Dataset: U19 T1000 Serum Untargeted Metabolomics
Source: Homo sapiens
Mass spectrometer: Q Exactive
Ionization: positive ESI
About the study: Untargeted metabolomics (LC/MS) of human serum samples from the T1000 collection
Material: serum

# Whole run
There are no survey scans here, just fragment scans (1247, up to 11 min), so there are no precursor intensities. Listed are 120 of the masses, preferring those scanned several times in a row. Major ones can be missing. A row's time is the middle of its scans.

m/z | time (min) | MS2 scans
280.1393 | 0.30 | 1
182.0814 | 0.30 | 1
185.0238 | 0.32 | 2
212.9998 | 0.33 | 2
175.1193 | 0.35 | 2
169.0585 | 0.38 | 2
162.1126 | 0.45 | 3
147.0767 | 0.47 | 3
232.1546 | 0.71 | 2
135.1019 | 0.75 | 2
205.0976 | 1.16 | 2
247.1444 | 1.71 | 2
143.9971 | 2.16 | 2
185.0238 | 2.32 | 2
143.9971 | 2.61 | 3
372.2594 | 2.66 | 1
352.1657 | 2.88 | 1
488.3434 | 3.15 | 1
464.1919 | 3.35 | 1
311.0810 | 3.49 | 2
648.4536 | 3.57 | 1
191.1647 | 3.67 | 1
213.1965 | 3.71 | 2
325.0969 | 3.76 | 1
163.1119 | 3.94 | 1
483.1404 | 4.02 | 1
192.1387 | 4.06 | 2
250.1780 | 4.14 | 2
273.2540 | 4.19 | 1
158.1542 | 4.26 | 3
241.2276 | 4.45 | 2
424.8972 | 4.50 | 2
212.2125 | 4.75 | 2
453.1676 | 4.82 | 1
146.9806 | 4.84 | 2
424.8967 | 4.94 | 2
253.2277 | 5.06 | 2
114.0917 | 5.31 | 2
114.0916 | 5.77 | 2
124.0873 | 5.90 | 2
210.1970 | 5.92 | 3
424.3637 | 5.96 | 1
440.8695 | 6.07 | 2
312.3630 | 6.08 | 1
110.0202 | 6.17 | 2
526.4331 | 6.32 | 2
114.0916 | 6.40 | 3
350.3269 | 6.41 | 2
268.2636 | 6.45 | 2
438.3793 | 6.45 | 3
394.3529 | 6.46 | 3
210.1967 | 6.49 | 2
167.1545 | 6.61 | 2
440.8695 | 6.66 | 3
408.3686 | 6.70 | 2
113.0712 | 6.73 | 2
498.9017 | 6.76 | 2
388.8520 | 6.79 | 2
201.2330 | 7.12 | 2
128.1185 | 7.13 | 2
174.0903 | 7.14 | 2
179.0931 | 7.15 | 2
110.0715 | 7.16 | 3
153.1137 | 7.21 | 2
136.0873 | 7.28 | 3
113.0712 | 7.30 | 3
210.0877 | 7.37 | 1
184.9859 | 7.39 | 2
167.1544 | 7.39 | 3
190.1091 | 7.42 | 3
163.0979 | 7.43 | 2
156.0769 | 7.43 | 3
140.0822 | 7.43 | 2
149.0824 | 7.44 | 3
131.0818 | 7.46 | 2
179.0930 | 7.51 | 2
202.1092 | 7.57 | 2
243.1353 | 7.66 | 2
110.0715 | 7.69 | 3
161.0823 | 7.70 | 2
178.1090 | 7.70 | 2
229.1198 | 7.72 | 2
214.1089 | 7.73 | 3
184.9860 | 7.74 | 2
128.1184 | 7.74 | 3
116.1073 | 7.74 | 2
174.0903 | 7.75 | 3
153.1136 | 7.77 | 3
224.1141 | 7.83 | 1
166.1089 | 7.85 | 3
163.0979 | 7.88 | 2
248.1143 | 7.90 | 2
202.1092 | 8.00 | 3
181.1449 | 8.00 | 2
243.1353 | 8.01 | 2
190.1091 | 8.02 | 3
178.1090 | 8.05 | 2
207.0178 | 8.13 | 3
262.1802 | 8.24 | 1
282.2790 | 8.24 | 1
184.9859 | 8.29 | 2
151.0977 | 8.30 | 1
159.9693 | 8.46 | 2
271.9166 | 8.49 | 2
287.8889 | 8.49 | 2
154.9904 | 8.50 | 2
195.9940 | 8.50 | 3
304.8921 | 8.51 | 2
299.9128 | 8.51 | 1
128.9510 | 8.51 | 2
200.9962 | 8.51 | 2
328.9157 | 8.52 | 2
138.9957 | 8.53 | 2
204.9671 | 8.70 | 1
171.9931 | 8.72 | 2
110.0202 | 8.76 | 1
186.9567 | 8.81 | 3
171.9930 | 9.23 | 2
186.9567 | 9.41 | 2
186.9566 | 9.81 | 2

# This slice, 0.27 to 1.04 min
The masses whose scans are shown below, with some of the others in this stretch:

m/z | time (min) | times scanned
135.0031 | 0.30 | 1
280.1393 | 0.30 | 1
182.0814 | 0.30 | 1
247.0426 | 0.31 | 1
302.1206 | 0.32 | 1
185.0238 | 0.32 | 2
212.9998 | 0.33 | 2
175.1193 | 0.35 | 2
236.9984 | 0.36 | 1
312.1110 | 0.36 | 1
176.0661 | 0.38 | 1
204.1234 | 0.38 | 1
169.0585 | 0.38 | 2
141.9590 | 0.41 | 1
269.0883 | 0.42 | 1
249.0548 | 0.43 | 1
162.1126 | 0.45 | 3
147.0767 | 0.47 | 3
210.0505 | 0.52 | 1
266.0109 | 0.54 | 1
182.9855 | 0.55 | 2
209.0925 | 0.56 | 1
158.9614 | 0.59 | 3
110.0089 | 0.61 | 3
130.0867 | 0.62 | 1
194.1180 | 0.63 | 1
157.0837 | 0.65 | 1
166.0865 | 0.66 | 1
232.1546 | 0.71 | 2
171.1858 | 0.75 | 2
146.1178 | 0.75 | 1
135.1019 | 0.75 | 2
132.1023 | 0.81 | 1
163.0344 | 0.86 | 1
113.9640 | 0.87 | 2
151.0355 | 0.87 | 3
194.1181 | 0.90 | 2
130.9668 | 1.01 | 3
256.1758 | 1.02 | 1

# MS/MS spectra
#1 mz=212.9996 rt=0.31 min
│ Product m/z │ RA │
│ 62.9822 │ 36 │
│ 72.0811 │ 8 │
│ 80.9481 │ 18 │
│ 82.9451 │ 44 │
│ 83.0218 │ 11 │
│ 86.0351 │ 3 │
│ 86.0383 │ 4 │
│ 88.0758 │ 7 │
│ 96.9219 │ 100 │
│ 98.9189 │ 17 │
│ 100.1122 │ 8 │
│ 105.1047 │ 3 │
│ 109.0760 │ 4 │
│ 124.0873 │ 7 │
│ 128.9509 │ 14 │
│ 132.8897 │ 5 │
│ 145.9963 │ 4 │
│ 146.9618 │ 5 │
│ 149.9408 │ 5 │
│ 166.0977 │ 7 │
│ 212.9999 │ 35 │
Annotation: Reads as inorganic or metal-containing ion.

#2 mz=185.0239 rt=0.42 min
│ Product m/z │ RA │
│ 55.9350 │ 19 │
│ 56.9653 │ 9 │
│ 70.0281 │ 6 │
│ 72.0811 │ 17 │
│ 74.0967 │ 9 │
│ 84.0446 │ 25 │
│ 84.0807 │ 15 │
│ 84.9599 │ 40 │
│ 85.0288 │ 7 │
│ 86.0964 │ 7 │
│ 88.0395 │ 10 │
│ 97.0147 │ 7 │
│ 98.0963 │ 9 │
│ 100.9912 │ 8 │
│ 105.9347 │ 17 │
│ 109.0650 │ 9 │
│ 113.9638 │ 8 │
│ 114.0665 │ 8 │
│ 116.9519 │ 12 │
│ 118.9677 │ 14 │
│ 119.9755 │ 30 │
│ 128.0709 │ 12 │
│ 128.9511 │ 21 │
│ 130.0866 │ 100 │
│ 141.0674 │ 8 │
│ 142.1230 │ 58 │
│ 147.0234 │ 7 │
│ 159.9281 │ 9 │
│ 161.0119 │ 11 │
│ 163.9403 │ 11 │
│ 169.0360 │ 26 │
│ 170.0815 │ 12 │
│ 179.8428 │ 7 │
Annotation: Reads as inorganic or metal-containing ion. This scan alone may not settle the call.

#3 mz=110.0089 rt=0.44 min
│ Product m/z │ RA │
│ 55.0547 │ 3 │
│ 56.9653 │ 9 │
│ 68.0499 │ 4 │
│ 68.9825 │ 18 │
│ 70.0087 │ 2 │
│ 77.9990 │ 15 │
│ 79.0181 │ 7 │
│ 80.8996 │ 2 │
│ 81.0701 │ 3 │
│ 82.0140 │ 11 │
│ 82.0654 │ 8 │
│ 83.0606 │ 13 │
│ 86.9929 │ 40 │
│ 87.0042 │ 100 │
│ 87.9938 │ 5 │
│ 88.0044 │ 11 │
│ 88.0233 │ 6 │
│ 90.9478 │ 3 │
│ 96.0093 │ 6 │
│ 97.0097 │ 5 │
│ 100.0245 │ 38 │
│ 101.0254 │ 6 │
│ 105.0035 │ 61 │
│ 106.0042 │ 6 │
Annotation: Reads as magnesium adduct ion (MgC3H4NO2+).

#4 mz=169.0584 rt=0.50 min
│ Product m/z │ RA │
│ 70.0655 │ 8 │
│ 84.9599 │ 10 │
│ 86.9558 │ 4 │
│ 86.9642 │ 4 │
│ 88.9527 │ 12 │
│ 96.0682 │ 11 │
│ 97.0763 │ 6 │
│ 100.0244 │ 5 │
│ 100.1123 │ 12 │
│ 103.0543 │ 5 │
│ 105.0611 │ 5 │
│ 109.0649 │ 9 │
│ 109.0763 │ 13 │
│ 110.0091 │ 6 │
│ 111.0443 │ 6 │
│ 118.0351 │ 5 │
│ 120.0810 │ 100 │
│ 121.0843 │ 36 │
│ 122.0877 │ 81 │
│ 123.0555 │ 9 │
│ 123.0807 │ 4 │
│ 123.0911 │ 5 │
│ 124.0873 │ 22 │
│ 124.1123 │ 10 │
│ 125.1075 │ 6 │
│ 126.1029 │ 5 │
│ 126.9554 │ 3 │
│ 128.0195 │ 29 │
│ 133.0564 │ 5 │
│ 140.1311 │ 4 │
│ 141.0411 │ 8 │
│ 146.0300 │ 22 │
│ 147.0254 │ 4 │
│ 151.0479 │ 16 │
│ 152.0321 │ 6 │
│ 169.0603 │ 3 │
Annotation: Ion formula probably C5H10N2NaO3+. This scan alone may not settle the call. Some main peaks are unassigned, so the spectrum may be mixed.

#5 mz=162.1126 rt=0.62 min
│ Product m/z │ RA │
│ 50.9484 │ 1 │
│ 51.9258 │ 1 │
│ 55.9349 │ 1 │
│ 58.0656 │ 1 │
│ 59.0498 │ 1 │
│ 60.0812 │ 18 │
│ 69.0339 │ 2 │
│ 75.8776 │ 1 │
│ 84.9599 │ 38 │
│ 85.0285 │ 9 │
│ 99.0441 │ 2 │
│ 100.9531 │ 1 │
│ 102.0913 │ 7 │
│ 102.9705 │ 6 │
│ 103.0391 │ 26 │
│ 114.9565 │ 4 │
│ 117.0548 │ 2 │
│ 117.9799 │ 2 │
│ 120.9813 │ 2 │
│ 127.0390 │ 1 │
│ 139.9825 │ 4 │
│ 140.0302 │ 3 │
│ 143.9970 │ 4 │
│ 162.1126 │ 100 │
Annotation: Ion formula C7H16NO3+; adduct and structure open.
Peaks:
m/z 60.0812 C3H10N+
m/z 69.0339 C4H5O+
m/z 85.0285 C4H5O2+
m/z 99.0441 C5H7O2+
m/z 102.0913 C5H12NO+
m/z 103.0391 C4H7O3+
m/z 117.0548 C5H9O3+
m/z 162.1126 C7H16NO3+ (precursor)

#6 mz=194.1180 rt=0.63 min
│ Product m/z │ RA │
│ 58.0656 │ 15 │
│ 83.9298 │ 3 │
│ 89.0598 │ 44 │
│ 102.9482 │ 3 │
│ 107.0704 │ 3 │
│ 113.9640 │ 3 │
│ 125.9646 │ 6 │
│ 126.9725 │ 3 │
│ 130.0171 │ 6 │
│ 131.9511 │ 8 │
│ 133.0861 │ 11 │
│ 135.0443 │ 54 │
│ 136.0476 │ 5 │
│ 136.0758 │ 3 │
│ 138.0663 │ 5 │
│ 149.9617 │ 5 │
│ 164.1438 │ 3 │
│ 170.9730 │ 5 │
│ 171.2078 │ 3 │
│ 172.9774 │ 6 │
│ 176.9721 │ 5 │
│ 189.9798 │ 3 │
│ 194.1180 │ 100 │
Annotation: Ion formula probably C11H16NO2+.
Peaks:
m/z 58.0656 C3H8N+
m/z 135.0443 C8H7O2+
m/z 136.0758 C8H10NO+
m/z 194.1180 C11H16NO2+ (precursor)
Ranked candidates for C11H16NO2 [M]+:
(3-carboxyphenyl)methyl-trimethylazanium, C[N+](C)(C)Cc1cccc(C(=O)O)c1 40%
(4-carboxyphenyl)methyl-trimethylazanium, C[N+](C)(C)Cc1ccc(C(=O)O)cc1 5%
other 55%

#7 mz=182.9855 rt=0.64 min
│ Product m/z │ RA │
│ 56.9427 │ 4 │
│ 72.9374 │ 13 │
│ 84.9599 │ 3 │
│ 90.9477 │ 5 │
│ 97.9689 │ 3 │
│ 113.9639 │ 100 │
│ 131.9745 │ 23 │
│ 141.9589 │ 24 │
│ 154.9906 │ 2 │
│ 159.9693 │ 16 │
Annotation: Reads as inorganic or metal-containing ion.

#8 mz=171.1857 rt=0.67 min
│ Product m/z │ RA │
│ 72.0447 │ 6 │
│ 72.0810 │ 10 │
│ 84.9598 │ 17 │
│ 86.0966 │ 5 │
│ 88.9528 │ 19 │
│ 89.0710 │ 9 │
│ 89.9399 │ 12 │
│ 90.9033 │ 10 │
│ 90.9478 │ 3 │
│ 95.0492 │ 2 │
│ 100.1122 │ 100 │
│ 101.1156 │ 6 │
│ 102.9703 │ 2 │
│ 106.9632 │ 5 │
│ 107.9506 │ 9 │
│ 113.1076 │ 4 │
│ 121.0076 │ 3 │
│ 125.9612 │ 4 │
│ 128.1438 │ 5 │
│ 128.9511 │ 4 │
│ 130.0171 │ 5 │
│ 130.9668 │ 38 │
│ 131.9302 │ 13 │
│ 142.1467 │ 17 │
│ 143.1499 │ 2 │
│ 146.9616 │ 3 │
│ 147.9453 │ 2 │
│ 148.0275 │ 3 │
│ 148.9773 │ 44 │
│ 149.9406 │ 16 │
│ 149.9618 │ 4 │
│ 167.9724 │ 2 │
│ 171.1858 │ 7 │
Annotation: Ion formula probably C10H23N2+. Some main peaks are unassigned, so the spectrum may be mixed.

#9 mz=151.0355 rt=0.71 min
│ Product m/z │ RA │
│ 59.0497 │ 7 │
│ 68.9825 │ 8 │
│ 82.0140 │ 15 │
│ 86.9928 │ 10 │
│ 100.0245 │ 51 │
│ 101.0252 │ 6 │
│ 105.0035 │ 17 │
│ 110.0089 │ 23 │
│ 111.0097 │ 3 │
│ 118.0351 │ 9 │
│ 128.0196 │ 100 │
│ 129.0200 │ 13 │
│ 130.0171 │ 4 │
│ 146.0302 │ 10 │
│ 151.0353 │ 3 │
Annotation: Reads as magnesium adduct ion (MgC5H7N2O2+).

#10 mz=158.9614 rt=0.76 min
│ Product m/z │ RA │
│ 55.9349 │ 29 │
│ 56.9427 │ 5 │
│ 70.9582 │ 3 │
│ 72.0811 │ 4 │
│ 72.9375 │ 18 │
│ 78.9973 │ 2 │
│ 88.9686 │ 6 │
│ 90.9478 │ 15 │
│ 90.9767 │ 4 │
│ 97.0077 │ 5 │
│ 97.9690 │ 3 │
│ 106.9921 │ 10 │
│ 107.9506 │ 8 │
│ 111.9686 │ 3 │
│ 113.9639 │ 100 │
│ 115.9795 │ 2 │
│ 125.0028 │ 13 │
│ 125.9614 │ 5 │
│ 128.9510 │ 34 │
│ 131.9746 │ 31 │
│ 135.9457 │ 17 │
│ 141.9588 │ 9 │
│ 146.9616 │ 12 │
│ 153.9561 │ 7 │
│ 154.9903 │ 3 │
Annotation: Reads as salt cluster ion.

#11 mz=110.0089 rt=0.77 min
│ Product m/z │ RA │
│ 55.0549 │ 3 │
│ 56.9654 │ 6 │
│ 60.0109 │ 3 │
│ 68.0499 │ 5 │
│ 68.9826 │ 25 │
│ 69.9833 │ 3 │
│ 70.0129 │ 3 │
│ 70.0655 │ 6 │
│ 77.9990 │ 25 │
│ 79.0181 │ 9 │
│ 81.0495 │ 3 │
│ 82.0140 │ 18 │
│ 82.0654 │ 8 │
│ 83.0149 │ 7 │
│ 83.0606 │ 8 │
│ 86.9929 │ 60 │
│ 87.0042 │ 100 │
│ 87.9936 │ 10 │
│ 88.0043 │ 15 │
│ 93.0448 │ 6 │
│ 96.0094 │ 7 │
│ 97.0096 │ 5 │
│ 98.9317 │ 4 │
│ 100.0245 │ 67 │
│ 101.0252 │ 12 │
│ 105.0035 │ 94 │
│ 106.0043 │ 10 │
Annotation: Reads as magnesium adduct ion (MgC3H4NO2+).

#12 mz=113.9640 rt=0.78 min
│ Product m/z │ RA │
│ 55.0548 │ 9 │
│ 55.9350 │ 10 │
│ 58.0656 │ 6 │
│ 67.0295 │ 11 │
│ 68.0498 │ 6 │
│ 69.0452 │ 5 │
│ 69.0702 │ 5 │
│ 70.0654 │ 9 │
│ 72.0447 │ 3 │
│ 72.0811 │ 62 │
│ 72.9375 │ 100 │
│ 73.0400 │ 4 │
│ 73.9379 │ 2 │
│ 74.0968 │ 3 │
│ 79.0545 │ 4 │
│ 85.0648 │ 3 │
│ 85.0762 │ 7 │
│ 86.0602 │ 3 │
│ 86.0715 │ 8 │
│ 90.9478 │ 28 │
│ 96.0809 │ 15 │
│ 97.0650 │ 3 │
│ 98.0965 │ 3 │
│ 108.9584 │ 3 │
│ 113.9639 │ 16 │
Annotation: Reads as iron adduct ion (FeC2H4NO+). This scan alone may not settle the call.

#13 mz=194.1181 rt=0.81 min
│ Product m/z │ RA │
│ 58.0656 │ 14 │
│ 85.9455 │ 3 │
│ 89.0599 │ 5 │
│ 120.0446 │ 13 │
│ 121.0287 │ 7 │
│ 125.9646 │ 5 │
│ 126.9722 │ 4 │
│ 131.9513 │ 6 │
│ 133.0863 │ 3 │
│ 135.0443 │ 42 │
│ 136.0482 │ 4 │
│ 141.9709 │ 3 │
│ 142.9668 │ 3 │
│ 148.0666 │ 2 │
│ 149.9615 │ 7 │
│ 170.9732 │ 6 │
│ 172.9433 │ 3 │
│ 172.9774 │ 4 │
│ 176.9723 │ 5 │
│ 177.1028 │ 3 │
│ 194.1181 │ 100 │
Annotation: Ion formula probably C11H16NO2+.
Peaks:
m/z 58.0656 C3H8N+
m/z 120.0446 C7H6NO+
m/z 121.0287 C7H5O2+
m/z 135.0443 C8H7O2+
m/z 194.1181 C11H16NO2+ (precursor)
Ranked candidates for C11H16NO2 [M]+:
(3-carboxyphenyl)methyl-trimethylazanium, C[N+](C)(C)Cc1cccc(C(=O)O)c1 39%
(4-carboxyphenyl)methyl-trimethylazanium, C[N+](C)(C)Cc1ccc(C(=O)O)cc1 5%
other 56%

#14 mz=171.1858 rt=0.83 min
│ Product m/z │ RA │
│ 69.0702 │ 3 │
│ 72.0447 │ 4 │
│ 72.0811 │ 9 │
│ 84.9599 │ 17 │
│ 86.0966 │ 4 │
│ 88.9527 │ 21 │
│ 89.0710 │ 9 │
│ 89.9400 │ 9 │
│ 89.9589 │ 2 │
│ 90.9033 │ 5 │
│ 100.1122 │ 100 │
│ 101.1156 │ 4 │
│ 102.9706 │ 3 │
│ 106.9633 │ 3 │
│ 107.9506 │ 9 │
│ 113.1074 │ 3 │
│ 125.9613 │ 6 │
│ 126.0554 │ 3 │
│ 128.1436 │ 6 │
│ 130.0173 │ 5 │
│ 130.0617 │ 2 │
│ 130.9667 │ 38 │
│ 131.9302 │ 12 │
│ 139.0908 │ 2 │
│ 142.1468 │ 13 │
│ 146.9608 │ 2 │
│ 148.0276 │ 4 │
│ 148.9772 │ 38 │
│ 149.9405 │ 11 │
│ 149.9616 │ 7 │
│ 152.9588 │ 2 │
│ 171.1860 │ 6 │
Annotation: Ion formula probably C10H23N2+. Some main peaks are unassigned, so the spectrum may be mixed.

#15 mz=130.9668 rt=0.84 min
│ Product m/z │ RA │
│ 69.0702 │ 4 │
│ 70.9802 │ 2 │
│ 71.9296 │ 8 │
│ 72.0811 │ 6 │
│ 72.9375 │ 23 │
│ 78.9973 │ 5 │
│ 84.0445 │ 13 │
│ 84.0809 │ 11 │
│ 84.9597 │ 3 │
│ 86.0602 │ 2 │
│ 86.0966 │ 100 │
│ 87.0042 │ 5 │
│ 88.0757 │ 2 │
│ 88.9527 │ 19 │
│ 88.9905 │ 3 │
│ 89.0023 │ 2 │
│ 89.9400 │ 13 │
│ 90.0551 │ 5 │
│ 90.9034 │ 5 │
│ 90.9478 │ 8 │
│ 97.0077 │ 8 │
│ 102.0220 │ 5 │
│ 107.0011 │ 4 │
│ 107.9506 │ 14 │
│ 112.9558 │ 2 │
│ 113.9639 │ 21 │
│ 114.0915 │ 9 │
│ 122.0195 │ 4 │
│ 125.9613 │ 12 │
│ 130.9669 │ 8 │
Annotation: Reads as iron adduct ion (FeC2H5NO2+).

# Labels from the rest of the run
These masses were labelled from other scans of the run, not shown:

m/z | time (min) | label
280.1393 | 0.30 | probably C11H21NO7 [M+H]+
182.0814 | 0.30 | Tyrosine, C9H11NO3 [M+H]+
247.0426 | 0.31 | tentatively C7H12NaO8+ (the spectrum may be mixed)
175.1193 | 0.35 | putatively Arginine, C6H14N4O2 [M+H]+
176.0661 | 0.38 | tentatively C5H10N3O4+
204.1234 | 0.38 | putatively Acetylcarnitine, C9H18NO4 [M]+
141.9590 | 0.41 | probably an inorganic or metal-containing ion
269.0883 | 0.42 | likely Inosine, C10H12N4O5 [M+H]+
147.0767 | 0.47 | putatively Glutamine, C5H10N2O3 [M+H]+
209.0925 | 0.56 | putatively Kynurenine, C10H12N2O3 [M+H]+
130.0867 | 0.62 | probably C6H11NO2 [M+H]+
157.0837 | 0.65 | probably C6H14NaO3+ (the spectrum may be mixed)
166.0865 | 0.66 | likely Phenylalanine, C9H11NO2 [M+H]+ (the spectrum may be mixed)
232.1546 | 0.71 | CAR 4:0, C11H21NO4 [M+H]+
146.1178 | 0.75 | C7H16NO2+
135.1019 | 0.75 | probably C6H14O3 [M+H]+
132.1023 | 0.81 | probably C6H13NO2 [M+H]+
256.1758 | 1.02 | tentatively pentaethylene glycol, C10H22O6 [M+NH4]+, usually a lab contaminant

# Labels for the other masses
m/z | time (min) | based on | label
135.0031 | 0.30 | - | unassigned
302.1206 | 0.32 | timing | probably [M+Na]+ of the molecule that gives 280.1393 (C11H21NO7)
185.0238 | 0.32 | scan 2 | probably an inorganic or metal-containing ion
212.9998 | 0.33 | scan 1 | probably an inorganic or metal-containing ion
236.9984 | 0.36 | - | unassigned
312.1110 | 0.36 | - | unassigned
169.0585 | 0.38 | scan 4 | tentatively C5H10N2NaO3+ (the spectrum may be mixed)
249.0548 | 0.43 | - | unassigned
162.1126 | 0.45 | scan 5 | C7H16NO3+
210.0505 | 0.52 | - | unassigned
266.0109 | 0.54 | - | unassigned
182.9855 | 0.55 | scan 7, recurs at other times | probably an inorganic or metal-containing ion (perhaps background, or a peak's tail)
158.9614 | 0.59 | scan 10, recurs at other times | probably a salt cluster ion (perhaps background, or a peak's tail)
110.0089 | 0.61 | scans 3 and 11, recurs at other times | probably a magnesium adduct ion (perhaps background, or a peak's tail)
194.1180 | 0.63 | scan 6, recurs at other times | tentatively C11H16NO2+ (perhaps background, or a peak's tail)
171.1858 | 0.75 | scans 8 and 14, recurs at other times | tentatively C10H23N2+ (the spectrum may be mixed) (perhaps background, or a peak's tail)
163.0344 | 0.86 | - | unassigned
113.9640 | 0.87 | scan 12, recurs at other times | probably an iron adduct ion (perhaps background, or a peak's tail)
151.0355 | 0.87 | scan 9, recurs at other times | probably a magnesium adduct ion (perhaps background, or a peak's tail)
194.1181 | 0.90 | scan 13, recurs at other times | tentatively C11H16NO2+ (perhaps background, or a peak's tail)
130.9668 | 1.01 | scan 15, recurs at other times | probably an iron adduct ion (perhaps background, or a peak's tail)

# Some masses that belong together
- At 0.30 min, 2 masses probably come from one molecule, C11H21NO7: 280.1393 [M+H]+ and 302.1206 [M+Na]+.